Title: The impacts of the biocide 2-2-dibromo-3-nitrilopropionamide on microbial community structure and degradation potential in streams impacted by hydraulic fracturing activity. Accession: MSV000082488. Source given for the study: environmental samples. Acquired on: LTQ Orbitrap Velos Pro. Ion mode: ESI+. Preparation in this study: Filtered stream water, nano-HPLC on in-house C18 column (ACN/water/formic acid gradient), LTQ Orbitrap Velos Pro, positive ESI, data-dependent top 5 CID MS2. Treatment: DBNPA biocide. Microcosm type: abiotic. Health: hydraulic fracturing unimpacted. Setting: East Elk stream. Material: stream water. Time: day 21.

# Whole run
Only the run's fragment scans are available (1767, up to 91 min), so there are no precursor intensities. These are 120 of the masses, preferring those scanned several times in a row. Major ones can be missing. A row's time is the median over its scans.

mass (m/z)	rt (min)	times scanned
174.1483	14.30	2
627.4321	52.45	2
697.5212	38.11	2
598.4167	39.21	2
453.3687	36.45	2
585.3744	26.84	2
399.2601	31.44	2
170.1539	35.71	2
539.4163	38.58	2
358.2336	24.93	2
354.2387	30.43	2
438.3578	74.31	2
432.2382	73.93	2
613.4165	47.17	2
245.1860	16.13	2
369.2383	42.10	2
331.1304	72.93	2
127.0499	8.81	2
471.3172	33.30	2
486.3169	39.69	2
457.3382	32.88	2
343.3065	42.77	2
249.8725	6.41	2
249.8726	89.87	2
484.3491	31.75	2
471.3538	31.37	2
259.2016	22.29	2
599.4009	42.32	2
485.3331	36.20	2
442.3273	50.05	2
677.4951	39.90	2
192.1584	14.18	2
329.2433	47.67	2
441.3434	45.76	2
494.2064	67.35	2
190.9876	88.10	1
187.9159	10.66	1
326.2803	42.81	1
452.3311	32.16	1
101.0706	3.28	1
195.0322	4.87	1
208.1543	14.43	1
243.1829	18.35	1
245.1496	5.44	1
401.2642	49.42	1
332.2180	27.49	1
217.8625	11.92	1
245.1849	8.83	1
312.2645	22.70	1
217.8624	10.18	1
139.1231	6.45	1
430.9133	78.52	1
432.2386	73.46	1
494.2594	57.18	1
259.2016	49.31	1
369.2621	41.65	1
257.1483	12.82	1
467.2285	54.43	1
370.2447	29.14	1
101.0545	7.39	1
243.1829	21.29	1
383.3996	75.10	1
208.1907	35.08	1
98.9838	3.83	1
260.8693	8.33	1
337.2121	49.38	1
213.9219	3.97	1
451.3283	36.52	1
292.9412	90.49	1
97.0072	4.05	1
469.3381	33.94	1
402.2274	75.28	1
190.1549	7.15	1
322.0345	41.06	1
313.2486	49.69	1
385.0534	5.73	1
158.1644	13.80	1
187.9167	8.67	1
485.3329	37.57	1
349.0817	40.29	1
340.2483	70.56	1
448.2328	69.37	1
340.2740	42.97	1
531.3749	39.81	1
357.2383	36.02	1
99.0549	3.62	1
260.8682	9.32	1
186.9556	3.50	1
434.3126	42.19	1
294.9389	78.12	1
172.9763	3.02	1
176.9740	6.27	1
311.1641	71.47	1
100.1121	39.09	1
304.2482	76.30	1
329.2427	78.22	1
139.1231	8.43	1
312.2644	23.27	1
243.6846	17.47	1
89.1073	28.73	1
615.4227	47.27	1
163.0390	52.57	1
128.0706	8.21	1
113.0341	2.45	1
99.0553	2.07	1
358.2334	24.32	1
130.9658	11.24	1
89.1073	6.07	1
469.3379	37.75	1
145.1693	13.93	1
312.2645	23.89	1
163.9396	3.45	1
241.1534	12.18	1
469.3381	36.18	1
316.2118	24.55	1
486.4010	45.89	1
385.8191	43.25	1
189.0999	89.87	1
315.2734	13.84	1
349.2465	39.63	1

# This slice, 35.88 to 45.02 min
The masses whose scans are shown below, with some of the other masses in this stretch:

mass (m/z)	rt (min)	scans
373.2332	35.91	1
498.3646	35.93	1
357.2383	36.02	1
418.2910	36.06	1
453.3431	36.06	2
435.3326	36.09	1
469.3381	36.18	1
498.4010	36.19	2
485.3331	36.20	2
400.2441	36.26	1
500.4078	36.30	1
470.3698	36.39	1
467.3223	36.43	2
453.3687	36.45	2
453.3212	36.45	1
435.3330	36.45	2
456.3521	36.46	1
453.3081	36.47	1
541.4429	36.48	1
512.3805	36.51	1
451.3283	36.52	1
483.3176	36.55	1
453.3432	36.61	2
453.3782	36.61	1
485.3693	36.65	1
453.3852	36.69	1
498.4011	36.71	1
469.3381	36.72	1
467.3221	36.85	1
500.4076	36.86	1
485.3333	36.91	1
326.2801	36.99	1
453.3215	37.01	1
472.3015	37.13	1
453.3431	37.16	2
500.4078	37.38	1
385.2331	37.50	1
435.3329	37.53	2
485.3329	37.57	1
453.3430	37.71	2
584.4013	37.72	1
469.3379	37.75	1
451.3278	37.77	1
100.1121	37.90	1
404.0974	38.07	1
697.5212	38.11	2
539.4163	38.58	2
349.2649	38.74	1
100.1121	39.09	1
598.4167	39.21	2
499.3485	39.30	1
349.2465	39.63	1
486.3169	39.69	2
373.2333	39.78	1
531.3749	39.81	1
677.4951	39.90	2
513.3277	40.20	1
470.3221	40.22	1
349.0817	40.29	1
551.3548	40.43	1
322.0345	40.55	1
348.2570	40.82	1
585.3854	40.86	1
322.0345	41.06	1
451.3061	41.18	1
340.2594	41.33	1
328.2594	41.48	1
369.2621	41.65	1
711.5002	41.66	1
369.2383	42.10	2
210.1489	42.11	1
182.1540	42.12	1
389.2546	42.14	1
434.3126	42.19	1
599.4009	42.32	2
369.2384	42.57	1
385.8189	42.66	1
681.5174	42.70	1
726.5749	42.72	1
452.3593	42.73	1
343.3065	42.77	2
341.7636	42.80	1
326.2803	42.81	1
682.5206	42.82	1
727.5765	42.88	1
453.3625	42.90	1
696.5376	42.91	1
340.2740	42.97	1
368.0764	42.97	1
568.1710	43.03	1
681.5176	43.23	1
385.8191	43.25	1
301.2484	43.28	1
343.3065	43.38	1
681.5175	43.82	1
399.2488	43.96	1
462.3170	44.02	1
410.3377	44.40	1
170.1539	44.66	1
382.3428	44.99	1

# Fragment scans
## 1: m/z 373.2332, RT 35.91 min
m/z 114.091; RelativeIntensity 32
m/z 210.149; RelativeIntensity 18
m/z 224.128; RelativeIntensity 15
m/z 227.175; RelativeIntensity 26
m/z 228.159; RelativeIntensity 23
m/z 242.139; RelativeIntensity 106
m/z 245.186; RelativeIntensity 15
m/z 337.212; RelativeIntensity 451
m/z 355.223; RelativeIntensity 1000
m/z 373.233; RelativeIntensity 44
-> Likely formula C18H32N2O6 ([M+H]+, ion C18H33N2O6+).
Annotated peaks: m/z 373.233 precursor; m/z 355.223 C18H31N2O5+ (H2O lost); m/z 337.212 C18H29N2O4+ (2 H2O lost); m/z 242.139 C12H20NO4+
Candidates for C18H32N2O6 [M+H]+, with the chance of each: O=C(O)CCCCC(=O)NCCCCCCNC(=O)CCCCC(=O)O, p=23%; O=C(O)CCCCCNC(=O)CCCCCNC(=O)CCCCC(=O)O (in silico), p=13%; other, p=64%

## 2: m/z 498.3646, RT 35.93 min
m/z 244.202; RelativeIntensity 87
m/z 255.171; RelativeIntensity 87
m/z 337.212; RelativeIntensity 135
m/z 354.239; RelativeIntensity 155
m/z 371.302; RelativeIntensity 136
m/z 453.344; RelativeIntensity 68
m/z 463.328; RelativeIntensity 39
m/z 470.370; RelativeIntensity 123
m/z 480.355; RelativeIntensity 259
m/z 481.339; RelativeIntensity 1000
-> Precursor loses NH3 to 481.339, H2O to 480.355, CO to 470.370.

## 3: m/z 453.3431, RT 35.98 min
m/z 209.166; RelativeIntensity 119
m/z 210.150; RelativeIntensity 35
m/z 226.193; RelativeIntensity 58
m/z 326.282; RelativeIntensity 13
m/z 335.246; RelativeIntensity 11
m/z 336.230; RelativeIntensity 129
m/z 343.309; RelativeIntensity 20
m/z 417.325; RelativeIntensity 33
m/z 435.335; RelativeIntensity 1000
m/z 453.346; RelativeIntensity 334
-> Tentatively O=C1CCCCC(=O)NCCCCCCNC(=O)CCCCC(=O)NCCCCCCN1 (C24H44N4O4, [M+H]+). Likely class: Lactams.
Annotated peaks: m/z 453.346 precursor; m/z 435.335 C24H43N4O3+ (H2O lost); m/z 209.166 C12H21N2O+
Candidates for C24H44N4O4 [M+H]+, with the chance of each: O=C1CCCCC(=O)NCCCCCCNC(=O)CCCCC(=O)NCCCCCCN1, p=64%; O=C1CCCCCNC(=O)CCCCCNC(=O)CCCCCNC(=O)CCCCCN1, p=8%; other, p=28%

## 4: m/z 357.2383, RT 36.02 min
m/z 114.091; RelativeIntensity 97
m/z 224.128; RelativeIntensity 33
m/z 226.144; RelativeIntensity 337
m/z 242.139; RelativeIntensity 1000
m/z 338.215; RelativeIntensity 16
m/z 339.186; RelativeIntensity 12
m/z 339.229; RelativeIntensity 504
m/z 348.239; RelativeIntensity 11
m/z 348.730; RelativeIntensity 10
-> Likely formula C18H32N2O5 ([M+H]+, ion C18H33N2O5+).
Annotated peaks: m/z 339.229 C18H31N2O4+ (H2O lost); m/z 242.139 C12H20NO4+; m/z 226.144 C12H20NO3+; m/z 114.091 C6H12NO+

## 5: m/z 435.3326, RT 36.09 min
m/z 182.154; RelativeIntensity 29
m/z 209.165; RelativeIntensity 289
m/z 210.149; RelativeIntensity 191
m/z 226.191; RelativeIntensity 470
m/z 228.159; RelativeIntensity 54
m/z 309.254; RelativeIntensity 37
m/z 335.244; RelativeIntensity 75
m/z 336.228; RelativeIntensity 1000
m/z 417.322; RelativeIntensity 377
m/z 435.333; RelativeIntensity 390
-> The ion is C24H43N4O3+. Another ion of the same compound would help confirm this.
Annotated peaks: m/z 435.333 precursor; m/z 417.322 C24H41N4O2+ (H2O lost); m/z 336.228 C18H30N3O3+ (C6H13N lost); m/z 335.244 C18H31N4O2+; m/z 228.159 C12H22NO3+; m/z 226.191 C12H24N3O+; m/z 210.149 C12H20NO2+; m/z 209.165 C12H21N2O+

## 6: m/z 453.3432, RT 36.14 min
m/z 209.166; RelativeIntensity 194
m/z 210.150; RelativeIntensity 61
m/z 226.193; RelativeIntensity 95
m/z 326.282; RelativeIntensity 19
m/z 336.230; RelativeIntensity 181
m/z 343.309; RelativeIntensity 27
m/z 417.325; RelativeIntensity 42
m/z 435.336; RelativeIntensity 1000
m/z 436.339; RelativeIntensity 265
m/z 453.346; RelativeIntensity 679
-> Tentatively O=C1CCCCC(=O)NCCCCCCNC(=O)CCCCC(=O)NCCCCCCN1 (C24H44N4O4, [M+H]+). Likely class: Lactams.
Annotated peaks: m/z 453.346 precursor; m/z 435.336 C24H43N4O3+ (H2O lost); m/z 417.325 C24H41N4O2+ (2 H2O lost); m/z 210.150 C12H20NO2+; m/z 209.166 C12H21N2O+
Candidates for C24H44N4O4 [M+H]+, with the chance of each: O=C1CCCCC(=O)NCCCCCCNC(=O)CCCCC(=O)NCCCCCCN1, p=65%; O=C1CCCCCNC(=O)CCCCCNC(=O)CCCCCNC(=O)CCCCCN1, p=8%; other, p=27%

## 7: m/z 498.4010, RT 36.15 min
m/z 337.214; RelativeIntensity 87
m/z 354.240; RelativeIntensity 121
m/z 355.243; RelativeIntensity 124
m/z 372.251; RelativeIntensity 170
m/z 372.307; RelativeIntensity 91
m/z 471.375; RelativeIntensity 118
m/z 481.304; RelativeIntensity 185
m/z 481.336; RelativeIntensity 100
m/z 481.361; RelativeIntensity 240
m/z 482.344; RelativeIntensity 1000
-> Ion formula probably C26H52N5O4+. This scan alone may not settle the call. Some main peaks are unassigned, so the spectrum may be mixed.

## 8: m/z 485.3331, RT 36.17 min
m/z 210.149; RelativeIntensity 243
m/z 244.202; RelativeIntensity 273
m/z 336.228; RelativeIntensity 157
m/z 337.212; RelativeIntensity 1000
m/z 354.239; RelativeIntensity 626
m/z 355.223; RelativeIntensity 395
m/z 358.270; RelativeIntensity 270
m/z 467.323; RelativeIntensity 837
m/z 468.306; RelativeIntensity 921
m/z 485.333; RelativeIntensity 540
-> Likely formula C24H44N4O6 ([M+H]+, ion C24H45N4O6+).
Annotated peaks: m/z 485.333 precursor; m/z 468.306 C24H42N3O6+ (NH3 lost); m/z 467.323 C24H43N4O5+ (H2O lost); m/z 358.270 C18H36N3O4+; m/z 355.223 C18H31N2O5+; m/z 354.239 C18H32N3O4+; m/z 337.212 C18H29N2O4+; m/z 336.228 C18H30N3O3+; m/z 244.202 C12H26N3O2+; m/z 210.149 C12H20NO2+

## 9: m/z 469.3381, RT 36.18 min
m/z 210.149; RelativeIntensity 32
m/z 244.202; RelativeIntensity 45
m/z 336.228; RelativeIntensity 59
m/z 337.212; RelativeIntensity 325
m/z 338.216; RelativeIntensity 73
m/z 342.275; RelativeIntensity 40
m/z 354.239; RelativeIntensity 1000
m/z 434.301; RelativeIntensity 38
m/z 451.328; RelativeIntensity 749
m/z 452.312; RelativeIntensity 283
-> Likely formula C24H44N4O5 ([M+H]+, ion C24H45N4O5+).
Annotated peaks: m/z 452.312 C24H42N3O5+ (NH3 lost); m/z 451.328 C24H43N4O4+ (H2O lost); m/z 354.239 C18H32N3O4+; m/z 337.212 C18H29N2O4+; m/z 336.228 C18H30N3O3+; m/z 244.202 C12H26N3O2+

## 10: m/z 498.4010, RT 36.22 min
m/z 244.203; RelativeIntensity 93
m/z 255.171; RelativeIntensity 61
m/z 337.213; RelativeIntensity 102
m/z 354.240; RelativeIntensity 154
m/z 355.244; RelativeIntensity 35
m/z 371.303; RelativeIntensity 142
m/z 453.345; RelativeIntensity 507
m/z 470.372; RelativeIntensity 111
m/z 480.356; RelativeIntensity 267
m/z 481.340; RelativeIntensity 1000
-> Precursor loses C2H4 to 470.372, C2H7N to 453.345.

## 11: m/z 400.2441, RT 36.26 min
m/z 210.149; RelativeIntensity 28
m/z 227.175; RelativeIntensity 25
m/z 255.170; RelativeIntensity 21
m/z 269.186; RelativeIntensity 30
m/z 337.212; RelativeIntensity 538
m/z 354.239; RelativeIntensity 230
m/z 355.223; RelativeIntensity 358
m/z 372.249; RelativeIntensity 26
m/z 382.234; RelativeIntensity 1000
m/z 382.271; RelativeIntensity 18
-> Ion formula probably C19H34N3O6+.
Annotated peaks: m/z 382.234 C19H32N3O5+ (H2O lost); m/z 355.223 C18H31N2O5+ (CH3NO lost); m/z 354.239 C18H32N3O4+ (CH2O2 lost); m/z 337.212 C18H29N2O4+ (CH5NO2 lost)

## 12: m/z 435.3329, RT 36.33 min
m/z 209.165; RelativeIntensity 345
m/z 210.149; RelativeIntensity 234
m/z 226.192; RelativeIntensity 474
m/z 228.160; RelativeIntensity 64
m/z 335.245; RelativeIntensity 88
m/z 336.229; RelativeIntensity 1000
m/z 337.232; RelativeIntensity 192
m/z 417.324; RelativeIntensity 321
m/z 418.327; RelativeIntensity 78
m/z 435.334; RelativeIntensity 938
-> Ion formula probably C24H43N4O3+. Another ion of the same compound would help confirm this.
Annotated peaks: m/z 435.334 precursor; m/z 417.324 C24H41N4O2+ (H2O lost); m/z 336.229 C18H30N3O3+ (C6H13N lost); m/z 335.245 C18H31N4O2+; m/z 228.160 C12H22NO3+; m/z 226.192 C12H24N3O+; m/z 210.149 C12H20NO2+; m/z 209.165 C12H21N2O+

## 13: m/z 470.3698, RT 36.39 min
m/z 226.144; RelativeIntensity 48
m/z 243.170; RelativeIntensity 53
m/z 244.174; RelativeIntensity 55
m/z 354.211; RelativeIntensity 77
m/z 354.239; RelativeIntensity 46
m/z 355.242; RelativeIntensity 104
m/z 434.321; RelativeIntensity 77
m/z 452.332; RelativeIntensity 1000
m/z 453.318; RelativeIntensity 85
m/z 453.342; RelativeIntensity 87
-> Ion formula probably C24H48N5O4+. The call may need more than this one scan.

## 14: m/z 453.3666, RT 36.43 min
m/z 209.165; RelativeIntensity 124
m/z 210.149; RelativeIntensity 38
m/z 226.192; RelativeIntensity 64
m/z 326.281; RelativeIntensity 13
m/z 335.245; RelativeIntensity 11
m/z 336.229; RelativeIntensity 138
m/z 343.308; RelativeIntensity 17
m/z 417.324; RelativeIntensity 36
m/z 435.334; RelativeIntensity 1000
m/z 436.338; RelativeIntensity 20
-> Ranked ion formulas (unconfirmed): C26H49N2O4+ 0.56.

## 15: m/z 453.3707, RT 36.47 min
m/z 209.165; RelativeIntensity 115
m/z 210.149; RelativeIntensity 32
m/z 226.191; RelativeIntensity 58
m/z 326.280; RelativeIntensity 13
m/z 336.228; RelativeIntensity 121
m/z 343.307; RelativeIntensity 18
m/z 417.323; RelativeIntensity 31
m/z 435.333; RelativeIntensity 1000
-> Ranked ion formulas (unconfirmed): C26H49N2O4+ 0.10.

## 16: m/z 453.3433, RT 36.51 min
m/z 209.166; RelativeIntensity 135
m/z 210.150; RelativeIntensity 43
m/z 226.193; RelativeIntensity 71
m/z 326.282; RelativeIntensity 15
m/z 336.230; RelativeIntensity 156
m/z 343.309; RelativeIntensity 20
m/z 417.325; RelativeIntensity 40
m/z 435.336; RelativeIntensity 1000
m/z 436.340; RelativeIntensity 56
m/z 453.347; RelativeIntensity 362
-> Tentatively O=C1CCCCC(=O)NCCCCCCNC(=O)CCCCC(=O)NCCCCCCN1 (C24H44N4O4, [M+H]+). Likely class: Lactams.
Annotated peaks: m/z 453.347 precursor; m/z 435.336 C24H43N4O3+ (H2O lost); m/z 210.150 C12H20NO2+
Candidates for C24H44N4O4 [M+H]+, with the chance of each: O=C1CCCCC(=O)NCCCCCCNC(=O)CCCCC(=O)NCCCCCCN1, p=65%; O=C1CCCCCNC(=O)CCCCCNC(=O)CCCCCNC(=O)CCCCCN1, p=8%; other, p=27%

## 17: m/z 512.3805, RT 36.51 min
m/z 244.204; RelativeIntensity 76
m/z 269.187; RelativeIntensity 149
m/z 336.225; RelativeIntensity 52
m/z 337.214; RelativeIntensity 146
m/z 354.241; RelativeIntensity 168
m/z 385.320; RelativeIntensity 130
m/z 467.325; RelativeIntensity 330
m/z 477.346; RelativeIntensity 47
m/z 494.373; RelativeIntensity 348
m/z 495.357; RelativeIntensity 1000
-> Likely formula C26H49N5O5 ([M+H]+, ion C26H50N5O5+).
Annotated peaks: m/z 495.357 C26H47N4O5+ (NH3 lost); m/z 494.373 C26H48N5O4+ (H2O lost); m/z 477.346 C26H45N4O4+ (H2O + NH3 lost); m/z 467.325 C24H43N4O5+ (C2H7N lost); m/z 337.214 C18H29N2O4+; m/z 336.225 C13H30N5O5+; m/z 269.187 C14H25N2O3+

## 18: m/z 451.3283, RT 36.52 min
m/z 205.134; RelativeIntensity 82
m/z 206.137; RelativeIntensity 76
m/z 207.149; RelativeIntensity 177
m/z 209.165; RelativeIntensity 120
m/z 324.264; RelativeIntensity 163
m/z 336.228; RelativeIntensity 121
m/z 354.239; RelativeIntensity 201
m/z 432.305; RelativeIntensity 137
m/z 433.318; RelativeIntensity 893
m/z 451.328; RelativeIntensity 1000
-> Ion formula probably C24H43N4O4+.
Annotated peaks: m/z 451.328 precursor; m/z 433.318 C24H41N4O3+ (H2O lost); m/z 354.239 C18H32N3O4+ (C6H11N lost); m/z 336.228 C18H30N3O3+; m/z 324.264 C18H34N3O2+; m/z 209.165 C12H21N2O+; m/z 207.149 C12H19N2O+; m/z 205.134 C12H17N2O+
Candidates for C24H42N4O4 [M+H]+, with the chance of each: O=C1CCCCC(=O)NCCCCCCNC(=O)CCCCC(=O)NCCCCC=CN1 (in silico), p=12%; other, p=88%

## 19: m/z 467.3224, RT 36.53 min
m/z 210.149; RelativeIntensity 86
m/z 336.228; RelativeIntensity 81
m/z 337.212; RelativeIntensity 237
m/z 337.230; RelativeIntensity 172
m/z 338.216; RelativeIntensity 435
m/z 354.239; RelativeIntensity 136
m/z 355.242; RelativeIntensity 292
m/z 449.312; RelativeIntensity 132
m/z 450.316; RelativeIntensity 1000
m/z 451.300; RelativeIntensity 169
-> The ion is C24H43N4O5+. This scan alone may not settle the call. Some main peaks are unassigned, so the spectrum may be mixed.

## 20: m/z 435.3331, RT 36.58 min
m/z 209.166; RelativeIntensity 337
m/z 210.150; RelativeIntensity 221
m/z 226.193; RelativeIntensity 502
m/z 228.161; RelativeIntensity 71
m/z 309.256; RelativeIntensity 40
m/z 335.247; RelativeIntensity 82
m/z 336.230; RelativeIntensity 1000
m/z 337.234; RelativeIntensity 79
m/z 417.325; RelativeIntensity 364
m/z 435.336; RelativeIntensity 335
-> The ion is C24H43N4O3+. Another ion of the same compound would help confirm this.

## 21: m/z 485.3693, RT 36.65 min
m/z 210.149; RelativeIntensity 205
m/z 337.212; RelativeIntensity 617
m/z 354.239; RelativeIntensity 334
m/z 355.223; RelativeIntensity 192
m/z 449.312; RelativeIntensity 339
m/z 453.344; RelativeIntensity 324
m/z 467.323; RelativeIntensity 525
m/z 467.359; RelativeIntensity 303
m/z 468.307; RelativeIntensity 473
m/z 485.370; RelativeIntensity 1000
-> Likely formula C25H48N4O5 ([M+H]+, ion C25H49N4O5+).
Annotated peaks: m/z 485.370 precursor; m/z 467.359 C25H47N4O4+ (H2O lost); m/z 453.344 C24H45N4O4+ (CH4O lost); m/z 355.223 C18H31N2O5+; m/z 354.239 C18H32N3O4+; m/z 210.149 C12H20NO2+

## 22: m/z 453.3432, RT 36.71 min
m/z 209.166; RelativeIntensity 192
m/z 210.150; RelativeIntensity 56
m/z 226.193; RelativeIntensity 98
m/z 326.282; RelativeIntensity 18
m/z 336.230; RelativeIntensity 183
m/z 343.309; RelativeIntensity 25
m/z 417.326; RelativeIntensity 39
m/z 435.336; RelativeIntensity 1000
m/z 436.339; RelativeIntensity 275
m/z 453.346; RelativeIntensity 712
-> Tentatively O=C1CCCCC(=O)NCCCCCCNC(=O)CCCCC(=O)NCCCCCCN1 (C24H44N4O4, [M+H]+). Likely class: Lactams.
Annotated peaks: m/z 453.346 precursor; m/z 435.336 C24H43N4O3+ (H2O lost); m/z 210.150 C12H20NO2+; m/z 209.166 C12H21N2O+
Candidates for C24H44N4O4 [M+H]+, with the chance of each: O=C1CCCCC(=O)NCCCCCCNC(=O)CCCCC(=O)NCCCCCCN1, p=65%; O=C1CCCCCNC(=O)CCCCCNC(=O)CCCCCNC(=O)CCCCCN1, p=8%; other, p=27%

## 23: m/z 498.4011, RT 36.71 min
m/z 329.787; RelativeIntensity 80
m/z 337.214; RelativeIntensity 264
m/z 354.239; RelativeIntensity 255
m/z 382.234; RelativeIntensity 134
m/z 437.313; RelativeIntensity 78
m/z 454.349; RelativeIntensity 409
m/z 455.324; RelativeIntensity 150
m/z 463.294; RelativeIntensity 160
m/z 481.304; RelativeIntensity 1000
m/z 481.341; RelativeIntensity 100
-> Ion formula probably C26H52N5O4+. This scan alone may not settle the call. Some main peaks are unassigned, so the spectrum may be mixed.

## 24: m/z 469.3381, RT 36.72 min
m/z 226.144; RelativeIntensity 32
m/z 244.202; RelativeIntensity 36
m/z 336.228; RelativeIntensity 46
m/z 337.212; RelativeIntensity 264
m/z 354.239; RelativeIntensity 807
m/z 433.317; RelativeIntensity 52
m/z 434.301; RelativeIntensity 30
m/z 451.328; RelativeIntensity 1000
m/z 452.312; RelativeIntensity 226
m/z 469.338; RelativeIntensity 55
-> Likely formula C24H44N4O5 ([M+H]+, ion C24H45N4O5+).
Annotated peaks: m/z 469.338 precursor; m/z 452.312 C24H42N3O5+ (NH3 lost); m/z 451.328 C24H43N4O4+ (H2O lost); m/z 433.317 C24H41N4O3+ (2 H2O lost); m/z 354.239 C18H32N3O4+; m/z 337.212 C18H29N2O4+; m/z 336.228 C18H30N3O3+

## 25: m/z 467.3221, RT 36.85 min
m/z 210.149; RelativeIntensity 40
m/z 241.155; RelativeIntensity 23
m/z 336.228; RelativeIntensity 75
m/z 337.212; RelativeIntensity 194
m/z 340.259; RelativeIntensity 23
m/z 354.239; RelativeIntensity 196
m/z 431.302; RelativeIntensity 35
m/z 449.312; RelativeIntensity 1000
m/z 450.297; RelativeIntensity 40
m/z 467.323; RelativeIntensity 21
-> The ion is C24H43N4O5+.
Annotated peaks: m/z 467.323 precursor; m/z 450.297 C24H40N3O5+ (NH3 lost); m/z 449.312 C24H41N4O4+ (H2O lost); m/z 354.239 C18H32N3O4+; m/z 337.212 C18H29N2O4+; m/z 336.228 C18H30N3O3+

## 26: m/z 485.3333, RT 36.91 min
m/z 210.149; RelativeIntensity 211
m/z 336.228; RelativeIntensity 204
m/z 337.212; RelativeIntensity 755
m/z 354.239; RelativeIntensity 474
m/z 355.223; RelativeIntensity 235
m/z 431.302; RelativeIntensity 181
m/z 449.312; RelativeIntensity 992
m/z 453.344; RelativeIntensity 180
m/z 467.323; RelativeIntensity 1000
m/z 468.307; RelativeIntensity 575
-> Likely formula C24H44N4O6 ([M+H]+, ion C24H45N4O6+).
Annotated peaks: m/z 468.307 C24H42N3O6+ (NH3 lost); m/z 467.323 C24H43N4O5+ (H2O lost); m/z 449.312 C24H41N4O4+ (2 H2O lost); m/z 431.302 C24H39N4O3+ (3 H2O lost); m/z 355.223 C18H31N2O5+; m/z 354.239 C18H32N3O4+; m/z 337.212 C18H29N2O4+; m/z 336.228 C18H30N3O3+; m/z 210.149 C12H20NO2+

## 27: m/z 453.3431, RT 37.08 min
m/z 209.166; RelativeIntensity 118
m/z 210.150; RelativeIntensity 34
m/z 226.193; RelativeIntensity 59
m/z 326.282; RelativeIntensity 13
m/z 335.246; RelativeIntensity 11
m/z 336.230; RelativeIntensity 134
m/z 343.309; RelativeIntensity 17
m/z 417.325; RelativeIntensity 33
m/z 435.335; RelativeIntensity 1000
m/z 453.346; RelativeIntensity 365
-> Tentatively O=C1CCCCC(=O)NCCCCCCNC(=O)CCCCC(=O)NCCCCCCN1 (C24H44N4O4, [M+H]+). Likely class: Lactams.
Annotated peaks: m/z 453.346 precursor; m/z 435.335 C24H43N4O3+ (H2O lost); m/z 209.166 C12H21N2O+
Candidates for C24H44N4O4 [M+H]+, with the chance of each: O=C1CCCCC(=O)NCCCCCCNC(=O)CCCCC(=O)NCCCCCCN1, p=64%; O=C1CCCCCNC(=O)CCCCCNC(=O)CCCCCNC(=O)CCCCCN1, p=8%; other, p=28%

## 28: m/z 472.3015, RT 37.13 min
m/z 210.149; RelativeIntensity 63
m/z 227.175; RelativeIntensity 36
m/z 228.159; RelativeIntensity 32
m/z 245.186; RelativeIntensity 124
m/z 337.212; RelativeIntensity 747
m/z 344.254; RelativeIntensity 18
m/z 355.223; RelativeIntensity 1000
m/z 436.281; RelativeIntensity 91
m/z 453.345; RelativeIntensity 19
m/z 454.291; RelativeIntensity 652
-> Ranked ion formulas (unconfirmed): C23H42N3O7+ 0.57. If right, neutral C23H41N3O7, [M+H]+. Under C23H42N3O7+: assigned ions: 454.291 C23H40N3O6+, 436.281 C23H38N3O5+, 355.223 C18H31N2O5+, 337.212 C18H29N2O4+, 245.186 C12H25N2O3+, 210.149 C12H20NO2+. Precursor loses H2O to 454.291.

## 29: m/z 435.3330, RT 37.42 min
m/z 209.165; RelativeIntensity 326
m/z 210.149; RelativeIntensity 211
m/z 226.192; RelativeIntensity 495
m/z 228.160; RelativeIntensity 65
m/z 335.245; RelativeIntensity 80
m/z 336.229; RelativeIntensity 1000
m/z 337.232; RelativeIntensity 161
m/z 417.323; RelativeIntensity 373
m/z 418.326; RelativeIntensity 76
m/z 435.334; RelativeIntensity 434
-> Ion formula probably C24H43N4O3+. Another ion of the same compound would help confirm this.
Annotated peaks: m/z 435.334 precursor; m/z 417.323 C24H41N4O2+ (H2O lost); m/z 336.229 C18H30N3O3+ (C6H13N lost); m/z 335.245 C18H31N4O2+; m/z 228.160 C12H22NO3+; m/z 226.192 C12H24N3O+; m/z 210.149 C12H20NO2+; m/z 209.165 C12H21N2O+

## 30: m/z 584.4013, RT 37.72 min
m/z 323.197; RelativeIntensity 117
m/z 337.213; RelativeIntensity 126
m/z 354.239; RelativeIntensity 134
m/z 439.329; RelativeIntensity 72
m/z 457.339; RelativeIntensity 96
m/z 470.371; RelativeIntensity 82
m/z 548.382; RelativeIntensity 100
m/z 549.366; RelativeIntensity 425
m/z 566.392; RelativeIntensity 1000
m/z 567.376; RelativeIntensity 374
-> Likely formula C29H53N5O7 ([M+H]+, ion C29H54N5O7+). Likely class: Fatty Acyls.
Annotated peaks: m/z 567.376 C29H51N4O7+ (NH3 lost); m/z 566.392 C29H52N5O6+ (H2O lost); m/z 549.366 C29H49N4O6+ (H2O + NH3 lost); m/z 548.382 C29H50N5O5+ (2 H2O lost); m/z 470.371 C24H48N5O4+; m/z 457.339 C23H45N4O5+; m/z 439.329 C23H43N4O4+; m/z 354.239 C18H32N3O4+; m/z 337.213 C18H29N2O4+; m/z 323.197 C17H27N2O4+

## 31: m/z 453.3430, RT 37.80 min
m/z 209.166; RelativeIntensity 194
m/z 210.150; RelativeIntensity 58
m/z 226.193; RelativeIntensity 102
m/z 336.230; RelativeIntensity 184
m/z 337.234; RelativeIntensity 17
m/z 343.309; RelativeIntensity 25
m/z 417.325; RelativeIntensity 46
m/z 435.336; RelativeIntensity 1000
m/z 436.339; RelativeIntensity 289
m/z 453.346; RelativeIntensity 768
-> Tentatively O=C1CCCCC(=O)NCCCCCCNC(=O)CCCCC(=O)NCCCCCCN1 (C24H44N4O4, [M+H]+). Likely class: Lactams.
Annotated peaks: m/z 453.346 precursor; m/z 435.336 C24H43N4O3+ (H2O lost); m/z 417.325 C24H41N4O2+ (2 H2O lost); m/z 210.150 C12H20NO2+; m/z 209.166 C12H21N2O+
Candidates for C24H44N4O4 [M+H]+, with the chance of each: O=C1CCCCC(=O)NCCCCCCNC(=O)CCCCC(=O)NCCCCCCN1, p=65%; O=C1CCCCCNC(=O)CCCCCNC(=O)CCCCCNC(=O)CCCCCN1, p=8%; other, p=27%

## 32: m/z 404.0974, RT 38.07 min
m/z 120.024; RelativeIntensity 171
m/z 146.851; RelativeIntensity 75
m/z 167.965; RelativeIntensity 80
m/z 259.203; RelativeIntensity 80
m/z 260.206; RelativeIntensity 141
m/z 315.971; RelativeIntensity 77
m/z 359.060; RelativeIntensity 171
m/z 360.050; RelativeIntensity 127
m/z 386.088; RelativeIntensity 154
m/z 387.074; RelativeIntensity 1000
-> Ranked ion formulas (unconfirmed): C18H18F3KN3O2+ 0.11; C17H18ClF3N3O3+ 0.11. Precursor loses H2O to 386.088.

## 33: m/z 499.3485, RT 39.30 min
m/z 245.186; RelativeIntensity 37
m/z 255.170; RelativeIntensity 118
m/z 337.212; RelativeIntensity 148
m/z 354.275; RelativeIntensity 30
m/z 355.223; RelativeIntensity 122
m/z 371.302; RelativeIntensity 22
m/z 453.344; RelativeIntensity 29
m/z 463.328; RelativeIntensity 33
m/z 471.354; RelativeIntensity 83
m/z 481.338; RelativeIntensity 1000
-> Ranked ion formulas (unconfirmed): C25H47N4O6+ 0.58; C23H52N2O7P+ 0.09. If right, neutral C25H46N4O6, [M+H]+. Under C25H47N4O6+: fragment formulas: 481.338 C25H45N4O5+, 471.354 C24H47N4O5+, 355.223 C18H31N2O5+, 337.212 C18H29N2O4+, 255.170 C13H23N2O3+. Precursor loses H2O to 481.338.

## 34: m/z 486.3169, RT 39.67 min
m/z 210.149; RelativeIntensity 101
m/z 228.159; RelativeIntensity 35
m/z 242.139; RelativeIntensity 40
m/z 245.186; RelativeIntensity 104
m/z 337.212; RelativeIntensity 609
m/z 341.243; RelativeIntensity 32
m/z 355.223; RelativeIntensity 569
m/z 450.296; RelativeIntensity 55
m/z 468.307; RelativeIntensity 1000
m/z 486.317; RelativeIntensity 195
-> Likely formula C24H43N3O7 ([M+H]+, ion C24H44N3O7+).
Annotated peaks: m/z 486.317 precursor; m/z 468.307 C24H42N3O6+ (H2O lost); m/z 450.296 C24H40N3O5+ (2 H2O lost); m/z 355.223 C18H31N2O5+; m/z 337.212 C18H29N2O4+; m/z 245.186 C12H25N2O3+; m/z 210.149 C12H20NO2+
Candidates for C24H43N3O7 [M+H]+, with the chance of each: O=C(O)CCCCCNC(=O)CCCCCNC(=O)CCCCCNC(=O)CCCCC(=O)O, p=37%; other, p=63%

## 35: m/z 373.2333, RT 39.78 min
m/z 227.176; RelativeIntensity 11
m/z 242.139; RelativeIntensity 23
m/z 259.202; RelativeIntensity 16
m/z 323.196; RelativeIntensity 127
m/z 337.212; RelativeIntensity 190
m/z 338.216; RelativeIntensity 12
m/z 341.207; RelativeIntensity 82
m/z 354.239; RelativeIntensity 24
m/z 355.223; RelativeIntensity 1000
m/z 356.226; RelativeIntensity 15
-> Likely formula C18H32N2O6 ([M+H]+, ion C18H33N2O6+).
Annotated peaks: m/z 355.223 C18H31N2O5+ (H2O lost); m/z 341.207 C17H29N2O5+ (CH4O lost); m/z 337.212 C18H29N2O4+ (2 H2O lost); m/z 323.196 C17H27N2O4+
Candidates for C18H32N2O6 [M+H]+, with the chance of each: O=C(O)CCCCC(=O)NCCCCCCNC(=O)CCCCC(=O)O, p=23%; O=C(O)CCCCCNC(=O)CCCCCNC(=O)CCCCC(=O)O (in silico), p=13%; other, p=64%

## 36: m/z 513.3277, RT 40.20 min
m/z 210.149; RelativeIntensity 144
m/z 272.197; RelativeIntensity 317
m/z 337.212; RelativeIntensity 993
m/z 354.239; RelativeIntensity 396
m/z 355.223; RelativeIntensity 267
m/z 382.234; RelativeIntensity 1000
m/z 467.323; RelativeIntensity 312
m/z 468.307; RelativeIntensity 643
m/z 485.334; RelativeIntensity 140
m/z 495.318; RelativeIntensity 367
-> Likely formula C25H44N4O7 ([M+H]+, ion C25H45N4O7+).
Annotated peaks: m/z 495.318 C25H43N4O6+ (H2O lost); m/z 485.334 C24H45N4O6+ (CO lost); m/z 468.307 C24H42N3O6+ (CH3NO lost); m/z 467.323 C24H43N4O5+ (CH2O2 lost); m/z 382.234 C19H32N3O5+; m/z 355.223 C18H31N2O5+; m/z 354.239 C18H32N3O4+; m/z 337.212 C18H29N2O4+; m/z 272.197 C13H26N3O3+; m/z 210.149 C12H20NO2+

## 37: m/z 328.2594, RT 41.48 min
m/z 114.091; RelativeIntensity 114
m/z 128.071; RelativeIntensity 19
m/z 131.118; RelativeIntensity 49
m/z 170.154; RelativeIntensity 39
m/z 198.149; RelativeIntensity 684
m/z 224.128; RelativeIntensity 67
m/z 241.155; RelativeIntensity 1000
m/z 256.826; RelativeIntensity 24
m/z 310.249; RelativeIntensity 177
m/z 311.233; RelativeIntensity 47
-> Likely formula C17H33N3O3 ([M+H]+, ion C17H34N3O3+).
Annotated peaks: m/z 311.233 C17H31N2O3+ (NH3 lost); m/z 310.249 C17H32N3O2+ (H2O lost); m/z 241.155 C12H21N2O3+ (C5H13N lost); m/z 198.149 C11H20NO2+; m/z 131.118 C6H15N2O+; m/z 114.091 C6H12NO+

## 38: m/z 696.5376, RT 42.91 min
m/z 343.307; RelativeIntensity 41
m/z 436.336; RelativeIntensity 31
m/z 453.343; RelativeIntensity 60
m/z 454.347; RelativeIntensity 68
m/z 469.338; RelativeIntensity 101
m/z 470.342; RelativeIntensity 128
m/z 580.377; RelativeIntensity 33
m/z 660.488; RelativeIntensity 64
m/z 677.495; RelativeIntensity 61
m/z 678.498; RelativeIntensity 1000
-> Ion formula probably C36H70N7O6+. Another ion of the same compound would help confirm this.

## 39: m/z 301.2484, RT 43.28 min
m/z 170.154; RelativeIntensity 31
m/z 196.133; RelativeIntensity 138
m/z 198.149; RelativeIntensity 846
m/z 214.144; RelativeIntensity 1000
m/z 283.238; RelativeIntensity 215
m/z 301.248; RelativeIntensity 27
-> Likely formula C16H32N2O3 ([M+H]+, ion C16H33N2O3+).
Annotated peaks: m/z 301.248 precursor; m/z 283.238 C16H31N2O2+ (H2O lost); m/z 214.144 C11H20NO3+ (C5H13N lost); m/z 198.149 C11H20NO2+

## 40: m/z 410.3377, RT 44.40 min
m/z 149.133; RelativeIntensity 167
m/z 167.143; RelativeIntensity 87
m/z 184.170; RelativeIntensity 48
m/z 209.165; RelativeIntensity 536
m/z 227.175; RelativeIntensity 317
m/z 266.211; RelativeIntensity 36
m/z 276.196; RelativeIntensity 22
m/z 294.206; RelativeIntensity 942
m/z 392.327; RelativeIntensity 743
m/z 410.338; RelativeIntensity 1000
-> Likely formula C23H43N3O3 ([M+H]+, ion C23H44N3O3+).
Annotated peaks: m/z 410.338 precursor; m/z 392.327 C23H42N3O2+ (H2O lost); m/z 294.206 C17H28NO3+; m/z 227.175 C12H23N2O2+; m/z 209.165 C12H21N2O+; m/z 184.170 C11H22NO+; m/z 167.143 C11H19O+; m/z 149.133 C11H17+
Candidates for C23H43N3O3 [M+H]+, with the chance of each: O=C1CCCCCCCCCCNC(=O)CCCCC(=O)NCCCCCCN1 (in silico), p=14%; other, p=86%

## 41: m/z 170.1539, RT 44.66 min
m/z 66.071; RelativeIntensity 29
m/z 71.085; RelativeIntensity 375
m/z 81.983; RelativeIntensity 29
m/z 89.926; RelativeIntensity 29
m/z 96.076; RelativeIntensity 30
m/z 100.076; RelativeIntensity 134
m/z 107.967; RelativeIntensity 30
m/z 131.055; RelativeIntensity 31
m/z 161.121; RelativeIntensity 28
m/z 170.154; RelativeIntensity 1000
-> Likely formula C10H19NO ([M+H]+, ion C10H20NO+).
Annotated peaks: m/z 170.154 precursor; m/z 100.076 C5H10NO+ (C5H10 lost); m/z 71.085 C5H11+ (C5H9NO lost)

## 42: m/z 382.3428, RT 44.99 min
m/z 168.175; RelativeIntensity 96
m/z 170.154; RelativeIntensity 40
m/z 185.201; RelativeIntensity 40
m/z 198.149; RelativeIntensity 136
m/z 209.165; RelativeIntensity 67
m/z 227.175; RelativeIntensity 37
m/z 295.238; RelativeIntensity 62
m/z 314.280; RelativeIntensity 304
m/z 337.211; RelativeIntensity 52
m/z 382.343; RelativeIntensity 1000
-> Likely formula C22H43N3O2 ([M+H]+, ion C22H44N3O2+).
Annotated peaks: m/z 382.343 precursor; m/z 314.280 C17H36N3O2+ (C5H8 lost); m/z 295.238 C17H31N2O2+ (C5H13N lost); m/z 227.175 C12H23N2O2+; m/z 209.165 C12H21N2O+; m/z 198.149 C11H20NO2+; m/z 185.201 C11H25N2+; m/z 170.154 C10H20NO+; m/z 168.175 C11H22N+

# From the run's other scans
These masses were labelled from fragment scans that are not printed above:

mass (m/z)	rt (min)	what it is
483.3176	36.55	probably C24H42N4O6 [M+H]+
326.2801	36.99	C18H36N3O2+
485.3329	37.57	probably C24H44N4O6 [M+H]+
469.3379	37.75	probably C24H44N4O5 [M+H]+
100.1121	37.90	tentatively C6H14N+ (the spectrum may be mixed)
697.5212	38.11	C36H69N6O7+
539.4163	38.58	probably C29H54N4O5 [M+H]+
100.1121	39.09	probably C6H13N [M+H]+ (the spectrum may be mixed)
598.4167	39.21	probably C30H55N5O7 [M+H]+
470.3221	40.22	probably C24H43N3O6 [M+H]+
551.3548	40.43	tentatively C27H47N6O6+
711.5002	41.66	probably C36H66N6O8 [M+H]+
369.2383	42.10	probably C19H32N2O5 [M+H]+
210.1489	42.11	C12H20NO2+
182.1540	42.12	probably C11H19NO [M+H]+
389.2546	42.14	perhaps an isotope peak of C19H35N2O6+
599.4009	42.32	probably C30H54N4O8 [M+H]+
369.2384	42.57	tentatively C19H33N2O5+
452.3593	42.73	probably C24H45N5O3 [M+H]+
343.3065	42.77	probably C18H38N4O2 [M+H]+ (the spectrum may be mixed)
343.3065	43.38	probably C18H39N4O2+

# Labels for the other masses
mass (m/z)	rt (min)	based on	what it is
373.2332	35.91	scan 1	probably C18H32N2O6 [M+H]+
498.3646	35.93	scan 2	unlabelled
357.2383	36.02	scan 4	probably C18H32N2O5 [M+H]+
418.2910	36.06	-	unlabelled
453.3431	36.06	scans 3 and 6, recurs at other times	tentatively O=C1CCCCC(=O)NCCCCCCNC(=O)CCCCC(=O)NCCCCCCN1, C24H44N4O4 [M+H]+, usually a lab contaminant (perhaps background, or a peak's tail)
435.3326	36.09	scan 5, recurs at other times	probably C24H43N4O3+ (perhaps background, or a peak's tail)
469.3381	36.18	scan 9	probably C24H44N4O5 [M+H]+
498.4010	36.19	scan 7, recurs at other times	tentatively C26H52N5O4+ (the spectrum may be mixed) (perhaps background, or a peak's tail)
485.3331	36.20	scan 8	probably C24H44N4O6 [M+H]+
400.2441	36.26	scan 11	tentatively C19H34N3O6+
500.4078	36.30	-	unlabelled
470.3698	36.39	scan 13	tentatively C24H48N5O4+
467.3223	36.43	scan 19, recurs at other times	probably C24H43N4O5+ (the spectrum may be mixed) (perhaps background, or a peak's tail)
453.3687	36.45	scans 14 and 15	unlabelled
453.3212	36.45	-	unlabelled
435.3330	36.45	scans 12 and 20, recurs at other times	tentatively C24H43N4O3+ (perhaps background, or a peak's tail)
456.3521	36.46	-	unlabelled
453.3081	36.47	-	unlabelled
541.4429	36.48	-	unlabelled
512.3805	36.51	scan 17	probably C26H49N5O5 [M+H]+
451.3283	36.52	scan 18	tentatively C24H43N4O4+
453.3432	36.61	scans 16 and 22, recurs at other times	tentatively O=C1CCCCC(=O)NCCCCCCNC(=O)CCCCC(=O)NCCCCCCN1, C24H44N4O4 [M+H]+, usually a lab contaminant (perhaps background, or a peak's tail)
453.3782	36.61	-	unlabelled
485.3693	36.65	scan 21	probably C25H48N4O5 [M+H]+
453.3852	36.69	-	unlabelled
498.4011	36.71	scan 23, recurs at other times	tentatively C26H52N5O4+ (the spectrum may be mixed) (perhaps background, or a peak's tail)
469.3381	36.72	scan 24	probably C24H44N4O5 [M+H]+
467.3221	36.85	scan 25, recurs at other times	C24H43N4O5+ (perhaps background, or a peak's tail)
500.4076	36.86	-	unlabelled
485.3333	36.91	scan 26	probably C24H44N4O6 [M+H]+
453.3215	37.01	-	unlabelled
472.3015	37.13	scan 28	unlabelled
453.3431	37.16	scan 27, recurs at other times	tentatively O=C1CCCCC(=O)NCCCCCCNC(=O)CCCCC(=O)NCCCCCCN1, C24H44N4O4 [M+H]+, usually a lab contaminant (perhaps background, or a peak's tail)
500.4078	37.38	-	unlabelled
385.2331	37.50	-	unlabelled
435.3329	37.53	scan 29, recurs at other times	tentatively C24H43N4O3+ (perhaps background, or a peak's tail)
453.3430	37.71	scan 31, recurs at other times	tentatively O=C1CCCCC(=O)NCCCCCCNC(=O)CCCCC(=O)NCCCCCCN1, C24H44N4O4 [M+H]+, usually a lab contaminant (perhaps background, or a peak's tail)
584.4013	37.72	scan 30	probably C29H53N5O7 [M+H]+
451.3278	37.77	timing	probably [M+H-H2O]+ of the molecule that gives 469.3379 (C24H44N4O5)
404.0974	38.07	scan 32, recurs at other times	unlabelled (perhaps background, or a peak's tail)
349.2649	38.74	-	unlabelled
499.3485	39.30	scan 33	unlabelled
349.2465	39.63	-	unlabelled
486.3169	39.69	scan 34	probably C24H43N3O7 [M+H]+
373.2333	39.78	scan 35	probably C18H32N2O6 [M+H]+
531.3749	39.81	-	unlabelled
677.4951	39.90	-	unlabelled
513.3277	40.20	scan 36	probably C25H44N4O7 [M+H]+
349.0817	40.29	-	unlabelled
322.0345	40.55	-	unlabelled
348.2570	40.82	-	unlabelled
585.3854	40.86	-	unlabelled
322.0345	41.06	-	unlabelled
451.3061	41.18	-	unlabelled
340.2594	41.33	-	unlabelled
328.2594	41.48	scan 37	probably C17H33N3O3 [M+H]+
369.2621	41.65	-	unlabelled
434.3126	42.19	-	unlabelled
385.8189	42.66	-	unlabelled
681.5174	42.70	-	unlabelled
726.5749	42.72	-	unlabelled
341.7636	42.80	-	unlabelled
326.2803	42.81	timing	probably [M+H-NH3]+ of the molecule that gives 343.3065 (C18H38N4O2)
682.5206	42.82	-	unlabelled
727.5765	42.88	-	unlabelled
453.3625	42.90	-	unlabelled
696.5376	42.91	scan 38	tentatively C36H70N7O6+
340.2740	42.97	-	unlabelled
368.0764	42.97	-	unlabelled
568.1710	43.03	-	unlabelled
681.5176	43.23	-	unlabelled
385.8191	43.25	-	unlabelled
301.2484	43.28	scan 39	probably C16H32N2O3 [M+H]+
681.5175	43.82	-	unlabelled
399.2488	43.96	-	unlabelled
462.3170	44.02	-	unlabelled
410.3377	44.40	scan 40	probably C23H43N3O3 [M+H]+
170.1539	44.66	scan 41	probably C10H19NO [M+H]+
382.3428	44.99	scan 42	probably C22H43N3O2 [M+H]+

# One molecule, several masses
- At 37.75 min, 2 masses probably come from one molecule, C24H44N4O5: 469.3379 [M+H]+ and 451.3278 [M+H-H2O]+.
- At 42.77 min, 2 masses probably come from one molecule, C18H38N4O2: 343.3065 [M+H]+ and 326.2803 [M+H-NH3]+.